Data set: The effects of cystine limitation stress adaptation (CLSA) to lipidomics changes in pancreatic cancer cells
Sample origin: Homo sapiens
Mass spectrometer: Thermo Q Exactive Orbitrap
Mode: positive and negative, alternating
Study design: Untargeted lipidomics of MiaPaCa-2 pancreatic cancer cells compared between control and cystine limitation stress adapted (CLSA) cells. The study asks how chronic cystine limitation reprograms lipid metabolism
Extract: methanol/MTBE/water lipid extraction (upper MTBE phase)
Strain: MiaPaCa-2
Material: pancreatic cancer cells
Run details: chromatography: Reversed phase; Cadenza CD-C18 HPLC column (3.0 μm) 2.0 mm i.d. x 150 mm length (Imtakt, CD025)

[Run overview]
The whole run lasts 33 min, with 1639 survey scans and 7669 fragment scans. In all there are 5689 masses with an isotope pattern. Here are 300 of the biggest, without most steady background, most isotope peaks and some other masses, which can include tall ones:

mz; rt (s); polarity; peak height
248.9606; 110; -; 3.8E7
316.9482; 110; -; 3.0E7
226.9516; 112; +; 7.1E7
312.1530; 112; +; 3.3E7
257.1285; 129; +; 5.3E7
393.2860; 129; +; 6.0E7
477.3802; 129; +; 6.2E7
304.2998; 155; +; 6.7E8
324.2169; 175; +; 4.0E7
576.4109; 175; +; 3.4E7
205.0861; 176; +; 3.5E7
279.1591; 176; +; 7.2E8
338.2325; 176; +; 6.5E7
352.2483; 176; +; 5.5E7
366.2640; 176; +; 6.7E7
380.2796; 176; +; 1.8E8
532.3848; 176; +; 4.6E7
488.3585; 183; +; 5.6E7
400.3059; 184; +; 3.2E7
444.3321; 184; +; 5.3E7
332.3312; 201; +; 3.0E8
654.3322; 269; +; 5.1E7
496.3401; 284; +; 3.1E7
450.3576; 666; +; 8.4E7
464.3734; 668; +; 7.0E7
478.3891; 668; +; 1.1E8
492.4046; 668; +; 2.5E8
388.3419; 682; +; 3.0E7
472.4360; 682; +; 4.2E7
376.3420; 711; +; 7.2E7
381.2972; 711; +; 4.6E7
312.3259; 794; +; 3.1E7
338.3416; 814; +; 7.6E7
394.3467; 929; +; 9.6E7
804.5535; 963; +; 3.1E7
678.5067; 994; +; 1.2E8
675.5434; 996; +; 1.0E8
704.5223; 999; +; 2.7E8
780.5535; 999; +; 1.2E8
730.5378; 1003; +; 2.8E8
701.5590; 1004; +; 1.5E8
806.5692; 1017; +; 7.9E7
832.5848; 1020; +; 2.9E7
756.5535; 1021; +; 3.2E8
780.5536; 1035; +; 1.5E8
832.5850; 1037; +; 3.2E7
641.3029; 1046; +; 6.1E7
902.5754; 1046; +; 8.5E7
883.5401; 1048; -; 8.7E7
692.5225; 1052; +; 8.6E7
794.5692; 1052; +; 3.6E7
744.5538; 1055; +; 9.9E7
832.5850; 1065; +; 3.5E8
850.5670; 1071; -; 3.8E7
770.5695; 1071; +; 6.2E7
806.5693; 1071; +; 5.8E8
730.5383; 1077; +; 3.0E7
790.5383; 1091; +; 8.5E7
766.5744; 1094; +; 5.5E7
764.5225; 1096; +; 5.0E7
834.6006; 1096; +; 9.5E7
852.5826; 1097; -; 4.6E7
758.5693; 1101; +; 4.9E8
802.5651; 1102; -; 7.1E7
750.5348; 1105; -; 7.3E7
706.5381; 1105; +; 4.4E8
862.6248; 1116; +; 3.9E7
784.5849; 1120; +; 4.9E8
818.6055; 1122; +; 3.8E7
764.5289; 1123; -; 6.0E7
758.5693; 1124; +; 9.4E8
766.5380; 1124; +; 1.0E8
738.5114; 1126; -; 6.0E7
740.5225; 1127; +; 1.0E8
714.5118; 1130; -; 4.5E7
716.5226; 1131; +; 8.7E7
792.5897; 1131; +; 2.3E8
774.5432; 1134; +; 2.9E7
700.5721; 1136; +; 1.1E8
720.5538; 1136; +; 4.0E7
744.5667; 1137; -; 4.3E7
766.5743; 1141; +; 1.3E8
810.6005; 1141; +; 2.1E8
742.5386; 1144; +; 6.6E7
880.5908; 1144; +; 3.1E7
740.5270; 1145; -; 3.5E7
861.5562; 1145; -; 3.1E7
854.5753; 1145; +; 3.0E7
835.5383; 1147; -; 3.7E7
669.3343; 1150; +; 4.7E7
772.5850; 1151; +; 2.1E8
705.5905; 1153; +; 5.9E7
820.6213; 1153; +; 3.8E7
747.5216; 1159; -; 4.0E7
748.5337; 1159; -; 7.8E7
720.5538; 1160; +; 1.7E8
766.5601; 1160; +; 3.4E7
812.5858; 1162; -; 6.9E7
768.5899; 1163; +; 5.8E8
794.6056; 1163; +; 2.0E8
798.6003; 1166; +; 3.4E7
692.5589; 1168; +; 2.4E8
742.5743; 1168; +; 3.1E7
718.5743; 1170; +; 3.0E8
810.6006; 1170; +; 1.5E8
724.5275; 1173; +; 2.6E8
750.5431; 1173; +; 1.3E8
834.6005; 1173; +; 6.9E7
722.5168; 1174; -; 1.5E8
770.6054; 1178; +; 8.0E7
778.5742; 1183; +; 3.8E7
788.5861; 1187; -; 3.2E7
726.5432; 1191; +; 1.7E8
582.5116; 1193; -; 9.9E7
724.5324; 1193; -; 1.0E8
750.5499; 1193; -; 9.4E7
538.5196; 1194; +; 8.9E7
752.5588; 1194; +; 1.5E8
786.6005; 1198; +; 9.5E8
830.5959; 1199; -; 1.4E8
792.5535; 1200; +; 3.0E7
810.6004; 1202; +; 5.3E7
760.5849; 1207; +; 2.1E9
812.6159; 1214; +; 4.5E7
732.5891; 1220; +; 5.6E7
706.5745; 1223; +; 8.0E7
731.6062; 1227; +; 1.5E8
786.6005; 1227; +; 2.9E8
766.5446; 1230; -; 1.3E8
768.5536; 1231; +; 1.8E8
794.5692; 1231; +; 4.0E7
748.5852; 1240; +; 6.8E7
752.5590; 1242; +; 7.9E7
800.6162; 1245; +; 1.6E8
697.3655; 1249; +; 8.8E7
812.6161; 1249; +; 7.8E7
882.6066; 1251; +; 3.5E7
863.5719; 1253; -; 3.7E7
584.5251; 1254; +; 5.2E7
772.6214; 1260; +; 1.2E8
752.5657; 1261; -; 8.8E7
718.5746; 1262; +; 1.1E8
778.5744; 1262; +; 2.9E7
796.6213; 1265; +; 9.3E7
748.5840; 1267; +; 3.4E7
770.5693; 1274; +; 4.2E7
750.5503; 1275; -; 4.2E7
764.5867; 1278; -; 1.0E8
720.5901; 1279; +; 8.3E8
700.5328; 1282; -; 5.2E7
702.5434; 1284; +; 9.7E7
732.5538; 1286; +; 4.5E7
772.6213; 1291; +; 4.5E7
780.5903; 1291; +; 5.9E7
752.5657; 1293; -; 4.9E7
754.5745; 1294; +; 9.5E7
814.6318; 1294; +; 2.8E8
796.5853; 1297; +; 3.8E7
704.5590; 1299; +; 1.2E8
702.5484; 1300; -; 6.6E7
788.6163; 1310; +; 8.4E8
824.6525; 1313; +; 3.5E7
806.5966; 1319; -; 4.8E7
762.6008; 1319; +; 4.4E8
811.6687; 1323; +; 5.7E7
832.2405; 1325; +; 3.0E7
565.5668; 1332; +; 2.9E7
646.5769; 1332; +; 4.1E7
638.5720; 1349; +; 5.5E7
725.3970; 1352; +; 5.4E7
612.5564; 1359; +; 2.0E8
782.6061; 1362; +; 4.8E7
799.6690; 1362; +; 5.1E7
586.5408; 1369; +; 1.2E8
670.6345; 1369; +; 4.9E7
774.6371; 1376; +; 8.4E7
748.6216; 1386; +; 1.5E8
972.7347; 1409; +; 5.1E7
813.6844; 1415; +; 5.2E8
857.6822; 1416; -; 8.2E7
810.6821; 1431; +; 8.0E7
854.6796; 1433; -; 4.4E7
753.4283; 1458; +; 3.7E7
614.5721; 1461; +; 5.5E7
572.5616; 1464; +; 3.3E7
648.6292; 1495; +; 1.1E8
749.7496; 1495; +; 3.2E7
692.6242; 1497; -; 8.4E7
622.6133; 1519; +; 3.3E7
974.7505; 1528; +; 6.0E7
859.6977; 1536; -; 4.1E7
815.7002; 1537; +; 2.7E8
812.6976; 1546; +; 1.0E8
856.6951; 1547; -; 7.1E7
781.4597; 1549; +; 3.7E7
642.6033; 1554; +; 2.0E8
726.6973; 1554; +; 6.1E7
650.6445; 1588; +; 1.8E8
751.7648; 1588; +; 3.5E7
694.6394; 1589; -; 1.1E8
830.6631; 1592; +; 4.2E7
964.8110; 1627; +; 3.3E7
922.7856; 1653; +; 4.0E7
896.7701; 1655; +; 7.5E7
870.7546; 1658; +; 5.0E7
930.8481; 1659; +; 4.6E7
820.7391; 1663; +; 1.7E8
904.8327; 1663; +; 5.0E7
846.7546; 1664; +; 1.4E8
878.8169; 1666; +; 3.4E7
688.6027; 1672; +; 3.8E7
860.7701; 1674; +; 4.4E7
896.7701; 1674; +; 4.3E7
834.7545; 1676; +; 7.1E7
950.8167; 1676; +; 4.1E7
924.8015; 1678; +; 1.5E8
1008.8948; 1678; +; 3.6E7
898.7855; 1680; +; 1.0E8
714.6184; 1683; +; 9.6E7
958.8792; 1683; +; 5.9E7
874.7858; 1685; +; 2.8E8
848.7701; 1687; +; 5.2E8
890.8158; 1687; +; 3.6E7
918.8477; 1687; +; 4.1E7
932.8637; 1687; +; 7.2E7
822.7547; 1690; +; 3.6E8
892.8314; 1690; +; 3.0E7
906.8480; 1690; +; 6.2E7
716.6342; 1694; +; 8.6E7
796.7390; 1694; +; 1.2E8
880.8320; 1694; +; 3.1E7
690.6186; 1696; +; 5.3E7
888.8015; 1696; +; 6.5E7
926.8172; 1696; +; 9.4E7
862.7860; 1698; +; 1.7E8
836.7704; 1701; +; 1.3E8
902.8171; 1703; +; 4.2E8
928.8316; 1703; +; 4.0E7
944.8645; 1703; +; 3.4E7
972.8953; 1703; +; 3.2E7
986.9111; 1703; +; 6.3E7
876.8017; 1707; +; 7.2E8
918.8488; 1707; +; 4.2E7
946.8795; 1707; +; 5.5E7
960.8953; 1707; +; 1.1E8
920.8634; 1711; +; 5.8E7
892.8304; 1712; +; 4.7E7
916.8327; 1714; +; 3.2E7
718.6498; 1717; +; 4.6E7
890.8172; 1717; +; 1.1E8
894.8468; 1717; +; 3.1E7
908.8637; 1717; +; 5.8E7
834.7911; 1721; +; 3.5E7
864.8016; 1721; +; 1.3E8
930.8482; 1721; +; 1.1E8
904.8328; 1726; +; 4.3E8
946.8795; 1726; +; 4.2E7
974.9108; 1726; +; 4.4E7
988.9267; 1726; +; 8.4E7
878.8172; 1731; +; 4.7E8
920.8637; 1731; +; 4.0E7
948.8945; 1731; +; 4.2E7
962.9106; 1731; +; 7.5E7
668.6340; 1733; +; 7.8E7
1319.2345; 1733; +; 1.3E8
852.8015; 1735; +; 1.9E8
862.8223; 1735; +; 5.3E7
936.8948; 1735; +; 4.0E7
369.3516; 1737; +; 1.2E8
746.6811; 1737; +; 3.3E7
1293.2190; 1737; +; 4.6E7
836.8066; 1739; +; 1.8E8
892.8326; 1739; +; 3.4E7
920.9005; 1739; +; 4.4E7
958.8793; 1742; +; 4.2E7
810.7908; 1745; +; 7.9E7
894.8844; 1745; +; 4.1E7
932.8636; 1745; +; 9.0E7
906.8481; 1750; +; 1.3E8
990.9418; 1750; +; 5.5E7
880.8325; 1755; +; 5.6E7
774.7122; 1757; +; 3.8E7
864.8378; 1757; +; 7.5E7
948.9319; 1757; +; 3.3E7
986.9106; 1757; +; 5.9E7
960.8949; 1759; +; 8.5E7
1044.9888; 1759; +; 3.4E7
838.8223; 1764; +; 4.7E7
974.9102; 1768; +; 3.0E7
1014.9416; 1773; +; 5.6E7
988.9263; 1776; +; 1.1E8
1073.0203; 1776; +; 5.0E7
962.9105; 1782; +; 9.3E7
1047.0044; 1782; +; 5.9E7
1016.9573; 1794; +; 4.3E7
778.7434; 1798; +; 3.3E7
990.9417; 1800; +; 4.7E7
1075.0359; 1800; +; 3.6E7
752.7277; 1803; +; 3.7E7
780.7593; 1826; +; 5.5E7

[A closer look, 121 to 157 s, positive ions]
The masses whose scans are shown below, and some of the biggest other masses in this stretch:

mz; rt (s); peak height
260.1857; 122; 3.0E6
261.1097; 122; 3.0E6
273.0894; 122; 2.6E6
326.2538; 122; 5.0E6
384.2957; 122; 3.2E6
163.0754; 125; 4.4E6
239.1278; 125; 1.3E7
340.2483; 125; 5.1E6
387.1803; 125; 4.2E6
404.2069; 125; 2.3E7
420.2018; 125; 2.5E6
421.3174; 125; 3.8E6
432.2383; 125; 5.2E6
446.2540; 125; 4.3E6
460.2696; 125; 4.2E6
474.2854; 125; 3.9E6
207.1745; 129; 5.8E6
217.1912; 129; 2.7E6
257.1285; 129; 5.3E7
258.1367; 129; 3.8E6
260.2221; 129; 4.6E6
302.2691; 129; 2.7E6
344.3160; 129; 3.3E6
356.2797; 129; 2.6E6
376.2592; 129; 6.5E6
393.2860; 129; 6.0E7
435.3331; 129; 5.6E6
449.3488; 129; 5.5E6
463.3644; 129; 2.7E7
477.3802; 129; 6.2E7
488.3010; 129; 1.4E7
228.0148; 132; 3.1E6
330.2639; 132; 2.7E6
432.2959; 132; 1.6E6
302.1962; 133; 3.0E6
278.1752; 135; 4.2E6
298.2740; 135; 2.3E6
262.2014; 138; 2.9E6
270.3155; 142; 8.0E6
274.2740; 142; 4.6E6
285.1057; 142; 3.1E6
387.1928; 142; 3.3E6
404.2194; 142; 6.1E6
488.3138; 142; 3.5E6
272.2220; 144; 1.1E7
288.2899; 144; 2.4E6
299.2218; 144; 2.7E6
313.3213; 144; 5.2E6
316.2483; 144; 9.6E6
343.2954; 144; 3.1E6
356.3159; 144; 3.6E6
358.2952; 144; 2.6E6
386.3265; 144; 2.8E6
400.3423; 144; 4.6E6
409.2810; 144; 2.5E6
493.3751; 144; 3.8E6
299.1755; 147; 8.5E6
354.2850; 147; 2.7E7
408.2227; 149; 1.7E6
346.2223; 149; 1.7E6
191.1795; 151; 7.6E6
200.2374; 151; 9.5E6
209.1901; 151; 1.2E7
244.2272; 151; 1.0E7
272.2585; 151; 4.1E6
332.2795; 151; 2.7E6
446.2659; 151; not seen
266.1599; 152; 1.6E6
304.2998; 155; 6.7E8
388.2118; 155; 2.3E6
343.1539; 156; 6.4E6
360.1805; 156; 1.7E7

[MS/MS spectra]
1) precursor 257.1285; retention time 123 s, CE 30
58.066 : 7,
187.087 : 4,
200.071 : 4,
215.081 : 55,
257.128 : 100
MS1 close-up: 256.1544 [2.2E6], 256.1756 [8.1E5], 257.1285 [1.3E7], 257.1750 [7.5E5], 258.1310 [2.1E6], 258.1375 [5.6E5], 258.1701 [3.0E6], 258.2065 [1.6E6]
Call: The ion is C15H17N2O2+. Confidence 0.98.
Peaks: 58.066: C3H8N+ | 187.087: C11H11N2O+ | 200.071: C12H10NO2+ | 215.081: C12H11N2O2+ | 257.128: C15H17N2O2+ precursor

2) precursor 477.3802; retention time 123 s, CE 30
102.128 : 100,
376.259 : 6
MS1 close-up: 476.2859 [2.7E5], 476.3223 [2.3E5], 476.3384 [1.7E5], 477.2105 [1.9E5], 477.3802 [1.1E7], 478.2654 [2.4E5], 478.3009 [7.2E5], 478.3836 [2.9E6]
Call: Tentative formulas, best first: C27H49N4O3+, score 0.72. Top candidate: [M+H]+ of C27H48N4O3. Under C27H49N4O3+: peaks explained: 376.259 C21H34N3O3+, 102.128 C6H16N+.

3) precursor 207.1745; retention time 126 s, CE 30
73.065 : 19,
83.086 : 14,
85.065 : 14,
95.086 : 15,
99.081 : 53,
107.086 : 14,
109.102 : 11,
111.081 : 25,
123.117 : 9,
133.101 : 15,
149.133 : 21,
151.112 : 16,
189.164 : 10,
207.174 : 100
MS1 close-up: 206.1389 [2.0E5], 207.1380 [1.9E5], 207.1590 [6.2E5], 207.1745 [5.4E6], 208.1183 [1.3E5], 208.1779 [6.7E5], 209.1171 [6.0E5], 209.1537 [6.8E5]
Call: The ion is C14H23O+. Confidence 1.00.
Peaks: 73.065: C4H9O+ | 83.086: C6H11+ | 85.065: C5H9O+ | 95.086: C7H11+ | 99.081: C6H11O+ | 107.086: C8H11+ | 109.102: C8H13+ | 111.081: C7H11O+ | 123.117: C9H15+ | 133.101: C10H13+ | 149.133: C11H17+ | 151.112: C10H15O+ | 189.164: C14H21+ | 207.174: C14H23O+ precursor

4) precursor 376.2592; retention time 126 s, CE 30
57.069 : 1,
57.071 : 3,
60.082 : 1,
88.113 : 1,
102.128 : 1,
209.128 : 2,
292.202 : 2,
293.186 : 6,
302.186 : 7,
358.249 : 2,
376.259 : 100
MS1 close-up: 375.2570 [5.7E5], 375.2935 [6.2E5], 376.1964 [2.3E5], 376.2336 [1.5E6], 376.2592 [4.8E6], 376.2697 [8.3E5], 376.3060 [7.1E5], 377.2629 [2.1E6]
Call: The ion is C21H34N3O3+. Confidence 0.93.
Peaks: 57.069: C4H9+ | 57.071: C4H9+ | 60.082: C3H10N+ | 88.113: C5H14N+ | 102.128: C6H16N+ | 209.128: C11H17N2O2+ | 292.202: C16H26N3O2+ | 293.186: C16H25N2O3+ | 302.186: C17H24N3O2+ | 358.249: C21H32N3O2+ | 376.259: C21H34N3O3+ precursor

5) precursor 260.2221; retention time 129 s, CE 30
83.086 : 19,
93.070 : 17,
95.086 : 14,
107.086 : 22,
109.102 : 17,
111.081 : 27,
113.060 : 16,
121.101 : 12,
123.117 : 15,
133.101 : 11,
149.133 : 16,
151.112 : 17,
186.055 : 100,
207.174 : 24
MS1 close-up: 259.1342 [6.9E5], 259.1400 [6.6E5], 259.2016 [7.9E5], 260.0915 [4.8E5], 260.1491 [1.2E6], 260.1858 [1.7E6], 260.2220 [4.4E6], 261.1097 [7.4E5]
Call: Ion C14H30NO3+, likely [M+NH4]+ of C14H26O3; structure open. Confidence 0.80.
Peaks: 83.086: C6H11+ | 93.070: C7H9+ | 95.086: C7H11+ | 107.086: C8H11+ | 109.102: C8H13+ | 111.081: C7H11O+ | 113.060: C6H9O2+ | 121.101: C9H13+ | 123.117: C9H15+ | 133.101: C10H13+ | 149.133: C11H17+ | 207.174: C14H23O+

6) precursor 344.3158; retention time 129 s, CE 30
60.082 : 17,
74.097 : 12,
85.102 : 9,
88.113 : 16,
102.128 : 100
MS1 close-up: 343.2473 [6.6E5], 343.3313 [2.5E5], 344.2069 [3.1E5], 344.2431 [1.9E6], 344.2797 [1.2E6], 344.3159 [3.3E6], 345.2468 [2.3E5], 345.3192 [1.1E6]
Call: The ion is C20H42NO3+. Confidence 0.97. Class: Fatty Acyls.
Peaks: 85.102: C6H13+

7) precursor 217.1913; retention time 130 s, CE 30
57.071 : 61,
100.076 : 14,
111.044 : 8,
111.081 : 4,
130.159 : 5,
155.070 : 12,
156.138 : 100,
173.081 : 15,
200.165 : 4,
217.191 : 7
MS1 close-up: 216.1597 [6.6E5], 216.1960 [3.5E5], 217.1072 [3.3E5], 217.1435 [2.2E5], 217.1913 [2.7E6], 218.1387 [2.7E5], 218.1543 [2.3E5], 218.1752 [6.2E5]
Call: Ion C11H25N2O2+, likely [M+H]+ of C11H24N2O2; structure open. Confidence 0.90.
Peaks: 57.071: C4H9+ | 100.076: C5H10NO+ | 111.044: C6H7O2+ | 111.081: C7H11O+ | 130.159: C8H20N+ | 156.138: C9H18NO+ | 200.165: C11H22NO2+ | 217.191: C11H25N2O2+ precursor

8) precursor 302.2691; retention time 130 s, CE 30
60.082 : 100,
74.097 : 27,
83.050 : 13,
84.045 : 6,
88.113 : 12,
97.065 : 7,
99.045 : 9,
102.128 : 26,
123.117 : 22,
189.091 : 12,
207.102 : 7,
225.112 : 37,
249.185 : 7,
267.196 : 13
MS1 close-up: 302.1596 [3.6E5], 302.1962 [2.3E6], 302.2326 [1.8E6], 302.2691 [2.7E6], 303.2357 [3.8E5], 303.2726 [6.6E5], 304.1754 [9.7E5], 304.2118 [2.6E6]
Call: Ion formula probably C17H36NO3+. Confidence 0.55. The spectrum may be mixed.
Peaks: 60.082: C3H10N+ | 74.097: C4H12N+ | 83.050: C5H7O+ | 84.045: C4H6NO+ | 88.113: C5H14N+ | 97.065: C6H9O+ | 99.045: C5H7O2+ | 102.128: C6H16N+ | 123.117: C9H15+

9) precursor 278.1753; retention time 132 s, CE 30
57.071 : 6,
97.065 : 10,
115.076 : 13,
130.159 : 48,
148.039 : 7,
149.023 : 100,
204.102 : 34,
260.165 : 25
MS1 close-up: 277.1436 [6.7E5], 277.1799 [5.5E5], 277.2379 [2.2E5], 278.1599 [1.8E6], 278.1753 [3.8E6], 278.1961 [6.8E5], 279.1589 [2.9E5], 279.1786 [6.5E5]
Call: Tentatively 2-(dibutylcarbamoyl)benzoic acid, CCCCN(CCCC)C(=O)c1ccccc1C(=O)O (C16H23NO3, [M+H]+). Confidence 0.61. Class: Benzene and substituted derivatives.
Possible structures for C16H23NO3 [M+H]+ (probability): 61% 2-(dibutylcarbamoyl)benzoic acid, CCCCN(CCCC)C(=O)c1ccccc1C(=O)O | 39% not listed
Peaks: 57.071: C4H9+ | 97.065: C6H9O+ | 115.076: C6H11O2+ | 130.159: C8H20N+ | 148.039: C8H6NO2+ | 149.023: C8H5O3+ | 204.102: C12H14NO2+ | 260.165: C16H22NO2+

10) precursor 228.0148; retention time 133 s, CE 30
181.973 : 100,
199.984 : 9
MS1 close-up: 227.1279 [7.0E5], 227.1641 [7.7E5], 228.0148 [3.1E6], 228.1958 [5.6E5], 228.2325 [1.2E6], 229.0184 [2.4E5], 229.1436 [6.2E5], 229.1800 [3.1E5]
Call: Ion C9H10NO2S2+, likely [M+H]+ of C9H9NO2S2; structure open. Confidence 0.91.
Peaks: 181.973: C7H4NOS2+ | 199.984: C7H6NO2S2+

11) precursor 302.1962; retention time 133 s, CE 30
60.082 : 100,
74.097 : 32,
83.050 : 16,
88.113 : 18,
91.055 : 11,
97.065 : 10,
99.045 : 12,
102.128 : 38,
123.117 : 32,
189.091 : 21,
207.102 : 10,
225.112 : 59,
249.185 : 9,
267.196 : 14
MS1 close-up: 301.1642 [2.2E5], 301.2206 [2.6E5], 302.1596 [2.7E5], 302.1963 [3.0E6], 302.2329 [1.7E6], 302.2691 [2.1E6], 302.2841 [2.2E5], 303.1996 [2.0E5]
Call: Ion formula probably C15H28NO5+. Confidence 0.70. The spectrum may be mixed.
Peaks: 83.050: C5H7O+ | 91.055: C7H7+ | 97.065: C6H9O+ | 99.045: C5H7O2+ | 123.117: C9H15+ | 189.091: C12H13O2+ | 207.102: C12H15O3+ | 225.112: C12H17O4+

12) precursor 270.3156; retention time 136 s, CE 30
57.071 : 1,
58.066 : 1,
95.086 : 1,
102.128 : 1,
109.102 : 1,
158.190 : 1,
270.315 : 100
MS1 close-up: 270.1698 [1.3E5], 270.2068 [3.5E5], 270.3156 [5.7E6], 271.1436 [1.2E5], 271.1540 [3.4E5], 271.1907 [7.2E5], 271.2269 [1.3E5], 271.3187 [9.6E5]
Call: The ion is C18H40N+. Confidence 1.00.
Peaks: 57.071: C4H9+ | 58.066: C3H8N+ | 102.128: C6H16N+ | 158.190: C10H24N+ | 270.315: C18H40N+ precursor

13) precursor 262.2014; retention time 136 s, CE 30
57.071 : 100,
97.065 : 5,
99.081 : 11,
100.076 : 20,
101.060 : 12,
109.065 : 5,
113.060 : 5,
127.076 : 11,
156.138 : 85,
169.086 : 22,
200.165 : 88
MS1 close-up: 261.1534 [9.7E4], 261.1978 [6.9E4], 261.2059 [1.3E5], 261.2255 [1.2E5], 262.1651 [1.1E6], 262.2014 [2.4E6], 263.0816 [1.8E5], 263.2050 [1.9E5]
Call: The ion is C13H28NO4+. Confidence 0.91.
Peaks: 57.071: C4H9+ | 97.065: C6H9O+ | 99.081: C6H11O+ | 100.076: C5H10NO+ | 101.060: C5H9O2+ | 109.065: C7H9O+ | 113.060: C6H9O2+ | 127.076: C7H11O2+ | 156.138: C9H18NO+ | 200.165: C11H22NO2+

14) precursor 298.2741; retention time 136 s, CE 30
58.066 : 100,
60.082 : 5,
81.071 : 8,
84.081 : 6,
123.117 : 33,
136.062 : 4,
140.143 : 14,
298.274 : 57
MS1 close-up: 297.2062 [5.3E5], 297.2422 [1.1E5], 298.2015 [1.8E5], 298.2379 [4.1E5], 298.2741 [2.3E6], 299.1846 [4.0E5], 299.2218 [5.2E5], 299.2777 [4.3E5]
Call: The ion is C18H36NO2+. Confidence 1.00.
Peaks: 58.066: C3H8N+ | 60.082: C3H10N+ | 81.071: C6H9+ | 84.081: C5H10N+ | 123.117: C9H15+ | 140.143: C9H18N+ | 298.274: C18H36NO2+ precursor

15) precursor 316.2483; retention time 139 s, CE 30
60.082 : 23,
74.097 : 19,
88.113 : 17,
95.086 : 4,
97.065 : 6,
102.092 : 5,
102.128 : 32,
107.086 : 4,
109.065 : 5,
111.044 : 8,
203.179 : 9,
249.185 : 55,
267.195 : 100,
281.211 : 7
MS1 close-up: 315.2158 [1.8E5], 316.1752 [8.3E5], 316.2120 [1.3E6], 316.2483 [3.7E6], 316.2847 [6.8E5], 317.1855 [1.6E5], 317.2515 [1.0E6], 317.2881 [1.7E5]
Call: The ion is C17H34NO4+. Confidence 0.99.
Peaks: 95.086: C7H11+ | 97.065: C6H9O+ | 107.086: C8H11+ | 109.065: C7H9O+ | 111.044: C6H7O2+ | 203.179: C15H23+ | 249.185: C16H25O2+ | 267.195: C16H27O3+ | 281.211: C17H29O3+

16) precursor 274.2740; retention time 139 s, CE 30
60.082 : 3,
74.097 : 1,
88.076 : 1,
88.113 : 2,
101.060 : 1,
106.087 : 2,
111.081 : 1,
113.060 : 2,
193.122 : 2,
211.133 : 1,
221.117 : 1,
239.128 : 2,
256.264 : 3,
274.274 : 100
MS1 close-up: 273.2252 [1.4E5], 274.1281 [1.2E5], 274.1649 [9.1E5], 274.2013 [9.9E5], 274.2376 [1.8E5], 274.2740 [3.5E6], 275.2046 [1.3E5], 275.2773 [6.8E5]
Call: The ion is C16H36NO2+. Confidence 0.98.
Peaks: 101.060: C5H9O2+ | 111.081: C7H11O+ | 256.264: C16H34NO+ | 274.274: C16H36NO2+ precursor

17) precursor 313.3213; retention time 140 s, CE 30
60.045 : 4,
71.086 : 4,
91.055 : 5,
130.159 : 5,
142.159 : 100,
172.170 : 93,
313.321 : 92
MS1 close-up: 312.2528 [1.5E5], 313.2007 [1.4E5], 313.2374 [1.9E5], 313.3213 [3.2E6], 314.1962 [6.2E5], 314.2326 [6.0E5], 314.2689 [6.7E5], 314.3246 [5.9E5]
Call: Ion C19H41N2O+, likely [M+H]+ of C19H40N2O; structure open. Confidence 0.97.
Possible structures for C19H40N2O [M+H]+ (probability): 10% CCCCCCCCNCCC(=O)NCCCCCCCC (in silico) | 90% not listed
Peaks: 60.045: C2H6NO+ | 71.086: C5H11+ | 91.055: C7H7+ | 130.159: C8H20N+ | 142.159: C9H20N+ | 172.170: C10H22NO+ | 313.321: C19H41N2O+ precursor

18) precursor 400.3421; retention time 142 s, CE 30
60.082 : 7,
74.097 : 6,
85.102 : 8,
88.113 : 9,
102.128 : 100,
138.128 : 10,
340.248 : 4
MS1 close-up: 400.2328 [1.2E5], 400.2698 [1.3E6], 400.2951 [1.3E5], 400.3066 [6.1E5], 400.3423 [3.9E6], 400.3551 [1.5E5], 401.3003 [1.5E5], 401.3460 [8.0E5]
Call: The ion is C23H46NO4+. Confidence 0.98.
Peaks: 60.082: C3H10N+ | 74.097: C4H12N+ | 85.102: C6H13+ | 88.113: C5H14N+ | 102.128: C6H16N+ | 138.128: C9H16N+

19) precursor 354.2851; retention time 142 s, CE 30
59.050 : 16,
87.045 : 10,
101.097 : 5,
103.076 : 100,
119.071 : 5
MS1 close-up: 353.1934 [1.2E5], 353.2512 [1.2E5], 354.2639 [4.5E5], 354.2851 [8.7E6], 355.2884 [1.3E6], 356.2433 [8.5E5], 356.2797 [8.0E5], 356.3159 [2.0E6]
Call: Ion C17H40NO6+, likely [M+NH4]+ of C17H36O6; structure open. Confidence 0.95.
Possible structures for C17H36O6 [M+NH4]+ (probability): 42% CCCCOCCOCCOCOCCOCCOCCCC | 58% not listed
Peaks: 59.050: C3H7O+ | 87.045: C4H7O2+ | 101.097: C6H13O+ | 103.076: C5H11O2+ | 119.071: C5H11O3+

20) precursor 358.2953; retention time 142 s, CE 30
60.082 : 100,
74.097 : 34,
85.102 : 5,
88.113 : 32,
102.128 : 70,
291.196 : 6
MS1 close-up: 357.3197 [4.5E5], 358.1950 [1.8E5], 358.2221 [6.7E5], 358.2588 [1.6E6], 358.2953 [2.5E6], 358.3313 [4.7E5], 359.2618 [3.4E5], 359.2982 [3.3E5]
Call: The ion is C20H40NO4+. Confidence 0.97.
Peaks: 85.102: C6H13+

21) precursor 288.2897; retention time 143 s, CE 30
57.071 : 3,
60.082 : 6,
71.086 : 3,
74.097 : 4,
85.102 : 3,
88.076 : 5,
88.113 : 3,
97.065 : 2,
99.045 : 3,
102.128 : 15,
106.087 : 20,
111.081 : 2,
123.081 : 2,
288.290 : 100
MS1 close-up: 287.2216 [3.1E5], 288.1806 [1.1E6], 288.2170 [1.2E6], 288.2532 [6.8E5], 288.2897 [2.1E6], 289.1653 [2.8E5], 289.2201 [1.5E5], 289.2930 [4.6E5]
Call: The ion is C17H38NO2+. Confidence 1.00.
Peaks: 57.071: C4H9+ | 71.086: C5H11+ | 85.102: C6H13+ | 97.065: C6H9O+ | 111.081: C7H11O+ | 288.290: C17H38NO2+ precursor

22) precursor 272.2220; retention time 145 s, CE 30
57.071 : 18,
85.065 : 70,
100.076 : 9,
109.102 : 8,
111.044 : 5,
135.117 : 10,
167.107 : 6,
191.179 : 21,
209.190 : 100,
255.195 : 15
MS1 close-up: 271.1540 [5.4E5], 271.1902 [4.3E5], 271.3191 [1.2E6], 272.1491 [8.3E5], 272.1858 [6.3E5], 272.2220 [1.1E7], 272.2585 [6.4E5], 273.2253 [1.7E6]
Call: The ion is C15H30NO3+. Confidence 0.99.
Peaks: 57.071: C4H9+ | 85.065: C5H9O+ | 100.076: C5H10NO+ | 109.102: C8H13+ | 111.044: C6H7O2+ | 135.117: C10H15+ | 191.179: C14H23+ | 209.190: C14H25O+ | 255.195: C15H27O3+

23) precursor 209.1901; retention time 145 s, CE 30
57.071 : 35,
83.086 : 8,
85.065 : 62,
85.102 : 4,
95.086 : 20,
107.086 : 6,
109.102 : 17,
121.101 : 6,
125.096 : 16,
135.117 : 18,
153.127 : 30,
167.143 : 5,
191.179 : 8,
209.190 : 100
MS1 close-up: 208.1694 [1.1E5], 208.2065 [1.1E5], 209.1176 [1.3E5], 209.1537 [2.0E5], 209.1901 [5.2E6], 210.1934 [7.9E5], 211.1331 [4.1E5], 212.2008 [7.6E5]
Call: The ion is C14H25O+. Confidence 1.00.
Peaks: 57.071: C4H9+ | 83.086: C6H11+ | 85.065: C5H9O+ | 85.102: C6H13+ | 95.086: C7H11+ | 107.086: C8H11+ | 109.102: C8H13+ | 121.101: C9H13+ | 125.096: C8H13O+ | 135.117: C10H15+ | 153.127: C10H17O+ | 167.143: C11H19O+ | 191.179: C14H23+ | 209.190: C14H25O+ precursor

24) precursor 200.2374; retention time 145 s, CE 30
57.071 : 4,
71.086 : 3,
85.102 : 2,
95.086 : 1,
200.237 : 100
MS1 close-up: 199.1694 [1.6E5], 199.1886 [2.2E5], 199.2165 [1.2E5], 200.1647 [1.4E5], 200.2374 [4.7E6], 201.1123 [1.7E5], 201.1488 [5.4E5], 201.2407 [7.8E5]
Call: The ion is C13H30N+. Confidence 1.00.
Peaks: 57.071: C4H9+ | 71.086: C5H11+ | 85.102: C6H13+ | 200.237: C13H30N+ precursor

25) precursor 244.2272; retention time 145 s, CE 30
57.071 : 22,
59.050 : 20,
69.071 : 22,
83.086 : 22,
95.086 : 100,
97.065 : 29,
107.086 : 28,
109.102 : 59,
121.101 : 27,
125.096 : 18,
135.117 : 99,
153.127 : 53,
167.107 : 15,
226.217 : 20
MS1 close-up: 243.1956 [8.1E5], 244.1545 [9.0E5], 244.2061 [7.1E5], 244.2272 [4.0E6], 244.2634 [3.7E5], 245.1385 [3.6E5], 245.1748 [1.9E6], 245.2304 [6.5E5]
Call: The ion is C14H30NO2+. Confidence 0.94.
Peaks: 57.071: C4H9+ | 59.050: C3H7O+ | 69.071: C5H9+ | 83.086: C6H11+ | 95.086: C7H11+ | 97.065: C6H9O+ | 107.086: C8H11+ | 109.102: C8H13+ | 121.101: C9H13+ | 125.096: C8H13O+ | 226.217: C14H28NO+

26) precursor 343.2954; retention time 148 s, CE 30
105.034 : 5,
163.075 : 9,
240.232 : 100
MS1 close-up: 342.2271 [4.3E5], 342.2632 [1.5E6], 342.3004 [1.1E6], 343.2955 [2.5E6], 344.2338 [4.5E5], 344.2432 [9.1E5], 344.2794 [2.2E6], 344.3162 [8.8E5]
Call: The ion is C19H39N2O3+. Confidence 1.00.
Peaks: 105.034: C7H5O+ | 163.075: C10H11O2+ | 240.232: C15H30NO+

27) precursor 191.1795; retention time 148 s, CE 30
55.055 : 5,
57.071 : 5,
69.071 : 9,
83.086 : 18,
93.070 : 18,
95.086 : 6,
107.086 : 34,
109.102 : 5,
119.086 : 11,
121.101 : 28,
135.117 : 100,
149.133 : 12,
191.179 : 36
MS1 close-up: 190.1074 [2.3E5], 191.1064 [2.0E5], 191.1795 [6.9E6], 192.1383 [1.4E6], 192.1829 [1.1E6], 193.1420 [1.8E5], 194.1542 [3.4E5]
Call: Elutes with scan 23, which has this ion among its fragments, so it may be a piece broken off in the ion source. From this scan alone: The ion is C14H23+. Confidence 1.00.
Peaks: 55.055: C4H7+ | 57.071: C4H9+ | 69.071: C5H9+ | 83.086: C6H11+ | 93.070: C7H9+ | 95.086: C7H11+ | 107.086: C8H11+ | 109.102: C8H13+ | 119.086: C9H11+ | 121.101: C9H13+ | 135.117: C10H15+ | 149.133: C11H17+ | 191.179: C14H23+ precursor

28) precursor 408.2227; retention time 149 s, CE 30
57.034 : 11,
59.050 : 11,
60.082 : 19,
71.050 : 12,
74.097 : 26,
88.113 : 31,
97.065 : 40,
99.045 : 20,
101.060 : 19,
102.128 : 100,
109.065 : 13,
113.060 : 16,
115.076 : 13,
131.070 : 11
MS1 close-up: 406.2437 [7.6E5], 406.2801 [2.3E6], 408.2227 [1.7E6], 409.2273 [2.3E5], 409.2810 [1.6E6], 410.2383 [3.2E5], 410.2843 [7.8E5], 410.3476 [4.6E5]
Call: Ion formula probably C18H34NO9+. Confidence 0.78.
Peaks: 57.034: C3H5O+ | 59.050: C3H7O+ | 71.050: C4H7O+ | 97.065: C6H9O+ | 99.045: C5H7O2+ | 101.060: C5H9O2+ | 109.065: C7H9O+ | 113.060: C6H9O2+ | 115.076: C6H11O2+ | 131.070: C6H11O3+

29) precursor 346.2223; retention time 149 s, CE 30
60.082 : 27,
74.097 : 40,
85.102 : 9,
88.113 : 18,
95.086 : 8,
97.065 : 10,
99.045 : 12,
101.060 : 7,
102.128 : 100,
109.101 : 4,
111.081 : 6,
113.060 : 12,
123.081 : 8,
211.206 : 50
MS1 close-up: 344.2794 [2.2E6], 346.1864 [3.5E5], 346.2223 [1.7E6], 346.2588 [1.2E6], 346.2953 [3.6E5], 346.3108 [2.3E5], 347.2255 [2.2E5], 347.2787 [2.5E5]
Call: Ion formula probably C17H32NO6+. Confidence 0.89. The spectrum may be mixed.
Peaks: 85.102: C6H13+ | 95.086: C7H11+ | 97.065: C6H9O+ | 99.045: C5H7O2+ | 101.060: C5H9O2+ | 109.101: C8H13+ | 111.081: C7H11O+ | 113.060: C6H9O2+ | 123.081: C8H11O+ | 211.206: C14H27O+

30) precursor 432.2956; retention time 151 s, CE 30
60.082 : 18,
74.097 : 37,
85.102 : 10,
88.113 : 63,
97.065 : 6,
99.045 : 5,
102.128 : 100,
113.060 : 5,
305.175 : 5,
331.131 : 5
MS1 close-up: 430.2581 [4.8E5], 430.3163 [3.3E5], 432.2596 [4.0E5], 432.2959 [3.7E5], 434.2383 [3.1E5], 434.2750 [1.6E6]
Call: Ion formula probably C22H42NO7+. Confidence 0.50. The spectrum may be mixed.
Peaks: 85.102: C6H13+ | 97.065: C6H9O+ | 99.045: C5H7O2+ | 113.060: C6H9O2+

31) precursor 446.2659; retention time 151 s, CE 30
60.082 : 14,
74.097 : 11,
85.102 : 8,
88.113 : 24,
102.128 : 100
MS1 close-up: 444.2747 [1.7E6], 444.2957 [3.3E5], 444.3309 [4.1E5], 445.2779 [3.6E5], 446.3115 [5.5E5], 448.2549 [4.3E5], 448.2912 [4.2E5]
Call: Small ions: 102.128 C6H16N+, 88.113 C5H14N+, 85.102 C6H13+, 74.097 C4H12N+, 60.082 C3H10N+. Tentative formulas, best first: C22H41NO6P+, score 0.29; C24H36N3O5+, score 0.24.

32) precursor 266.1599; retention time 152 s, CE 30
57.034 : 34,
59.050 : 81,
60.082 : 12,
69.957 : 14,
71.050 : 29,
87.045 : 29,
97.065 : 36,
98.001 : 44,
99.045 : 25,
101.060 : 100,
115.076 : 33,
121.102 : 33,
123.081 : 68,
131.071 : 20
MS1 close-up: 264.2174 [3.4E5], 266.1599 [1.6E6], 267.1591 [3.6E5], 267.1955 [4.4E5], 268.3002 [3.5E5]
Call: Ion C11H24NO6+, likely [M+NH4]+ of C11H20O6; structure open. Confidence 0.84.
Peaks: 57.034: C3H5O+ | 59.050: C3H7O+ | 71.050: C4H7O+ | 87.045: C4H7O2+ | 97.065: C6H9O+ | 98.001: C4H2O3+• | 99.045: C5H7O2+ | 101.060: C5H9O2+ | 115.076: C6H11O2+ | 121.102: C9H13+ | 123.081: C8H11O+ | 131.071: C6H11O3+

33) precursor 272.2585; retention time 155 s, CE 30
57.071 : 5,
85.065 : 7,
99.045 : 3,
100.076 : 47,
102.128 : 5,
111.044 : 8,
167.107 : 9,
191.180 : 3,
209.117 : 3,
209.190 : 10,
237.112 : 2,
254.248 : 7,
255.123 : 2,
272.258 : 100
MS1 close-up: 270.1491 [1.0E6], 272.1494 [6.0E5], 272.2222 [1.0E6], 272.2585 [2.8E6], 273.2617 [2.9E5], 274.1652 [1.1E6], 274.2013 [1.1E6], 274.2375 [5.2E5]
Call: The ion is C16H34NO2+. Confidence 1.00.
Peaks: 57.071: C4H9+ | 85.065: C5H9O+ | 99.045: C5H7O2+ | 191.180: C14H23+ | 209.190: C14H25O+ | 254.248: C16H32NO+ | 272.258: C16H34NO2+ precursor

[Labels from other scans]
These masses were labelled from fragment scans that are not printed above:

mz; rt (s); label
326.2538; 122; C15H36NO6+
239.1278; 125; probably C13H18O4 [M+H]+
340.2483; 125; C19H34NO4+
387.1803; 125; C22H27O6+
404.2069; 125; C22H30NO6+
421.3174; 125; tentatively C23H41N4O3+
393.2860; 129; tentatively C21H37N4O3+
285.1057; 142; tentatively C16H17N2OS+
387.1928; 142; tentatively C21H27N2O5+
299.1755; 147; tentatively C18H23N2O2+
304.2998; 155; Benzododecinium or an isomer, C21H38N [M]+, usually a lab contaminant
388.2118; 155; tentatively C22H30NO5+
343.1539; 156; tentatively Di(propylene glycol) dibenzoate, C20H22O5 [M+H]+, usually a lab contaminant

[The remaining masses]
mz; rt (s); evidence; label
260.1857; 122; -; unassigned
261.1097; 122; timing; probably [M+Na]+ of the molecule that gives 239.1278 (C13H18O4)
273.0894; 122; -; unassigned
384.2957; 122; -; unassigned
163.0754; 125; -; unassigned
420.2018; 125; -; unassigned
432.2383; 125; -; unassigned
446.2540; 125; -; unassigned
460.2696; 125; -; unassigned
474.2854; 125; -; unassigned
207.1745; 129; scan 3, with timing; probably [M+H-2H2O]+ of the molecule that gives 260.2221 (C14H26O3)
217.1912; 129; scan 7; probably C11H24N2O2 [M+H]+
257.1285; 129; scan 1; C15H17N2O2+
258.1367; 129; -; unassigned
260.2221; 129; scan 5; probably C14H26O3 [M+NH4]+
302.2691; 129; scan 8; tentatively C17H36NO3+ (the spectrum may be mixed)
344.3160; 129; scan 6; C20H42NO3+
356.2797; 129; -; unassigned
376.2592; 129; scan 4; C21H34N3O3+
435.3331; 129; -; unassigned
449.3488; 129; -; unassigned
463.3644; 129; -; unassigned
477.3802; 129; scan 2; unassigned
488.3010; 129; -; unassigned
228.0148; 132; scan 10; probably C9H9NO2S2 [M+H]+
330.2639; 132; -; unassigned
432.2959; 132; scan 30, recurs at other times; tentatively C22H42NO7+ (the spectrum may be mixed) (perhaps background, or a peak's tail)
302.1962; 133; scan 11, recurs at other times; tentatively C15H28NO5+ (the spectrum may be mixed) (perhaps background, or a peak's tail)
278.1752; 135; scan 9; tentatively 2-(dibutylcarbamoyl)benzoic acid, C16H23NO3 [M+H]+
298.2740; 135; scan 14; C18H36NO2+
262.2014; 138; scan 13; C13H28NO4+
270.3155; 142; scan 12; C18H40N+
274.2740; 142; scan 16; C16H36NO2+
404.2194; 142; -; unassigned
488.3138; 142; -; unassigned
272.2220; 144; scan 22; C15H30NO3+
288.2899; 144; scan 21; C17H38NO2+
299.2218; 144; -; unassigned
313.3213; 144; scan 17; probably C19H40N2O [M+H]+
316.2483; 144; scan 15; C17H34NO4+
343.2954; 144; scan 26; C19H39N2O3+
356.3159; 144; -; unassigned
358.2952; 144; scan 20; C20H40NO4+
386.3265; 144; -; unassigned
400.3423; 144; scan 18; C23H46NO4+
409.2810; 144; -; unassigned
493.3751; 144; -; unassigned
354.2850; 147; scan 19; probably C17H36O6 [M+NH4]+
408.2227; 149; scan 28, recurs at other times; tentatively C18H34NO9+ (perhaps background, or a peak's tail)
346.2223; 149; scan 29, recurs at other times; tentatively C17H32NO6+ (the spectrum may be mixed) (perhaps background, or a peak's tail)
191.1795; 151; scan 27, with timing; C14H23+, probably an in-source fragment of the molecule that gives 209.1901 (C14H25O+)
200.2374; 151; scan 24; C13H30N+
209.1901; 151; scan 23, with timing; probably [M+H-H2O]+ of the molecule that gives 244.2272 (C14H26O2)
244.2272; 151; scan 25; C14H30NO2+, which with 209.1901 fits [M+NH4]+ of C14H26O2
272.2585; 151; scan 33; C16H34NO2+
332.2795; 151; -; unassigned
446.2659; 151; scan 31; unassigned
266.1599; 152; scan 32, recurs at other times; probably C11H20O6 [M+NH4]+ (perhaps background, or a peak's tail)
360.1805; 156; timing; probably [M+NH4]+ of the molecule that gives 343.1539 (tentatively Di(propylene glycol) dibenzoate), usually a lab contaminant

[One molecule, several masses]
- At 125 s, 2 masses probably come from one molecule, C13H18O4: 239.1278 [M+H]+ and 261.1097 [M+Na]+.
- At 129 s, 2 masses probably come from one molecule, C14H26O3: 260.2221 [M+NH4]+ and 207.1745 [M+H-2H2O]+.
- At 151 s, 2 masses probably come from one molecule, C14H26O2: 244.2272 [M+NH4]+ and 209.1901 [M+H-H2O]+.
- At 156 s, 2 masses probably come from one molecule, tentatively Di(propylene glycol) dibenzoate (C20H22O5), usually a lab contaminant: 343.1539 [M+H]+ and 360.1805 [M+NH4]+.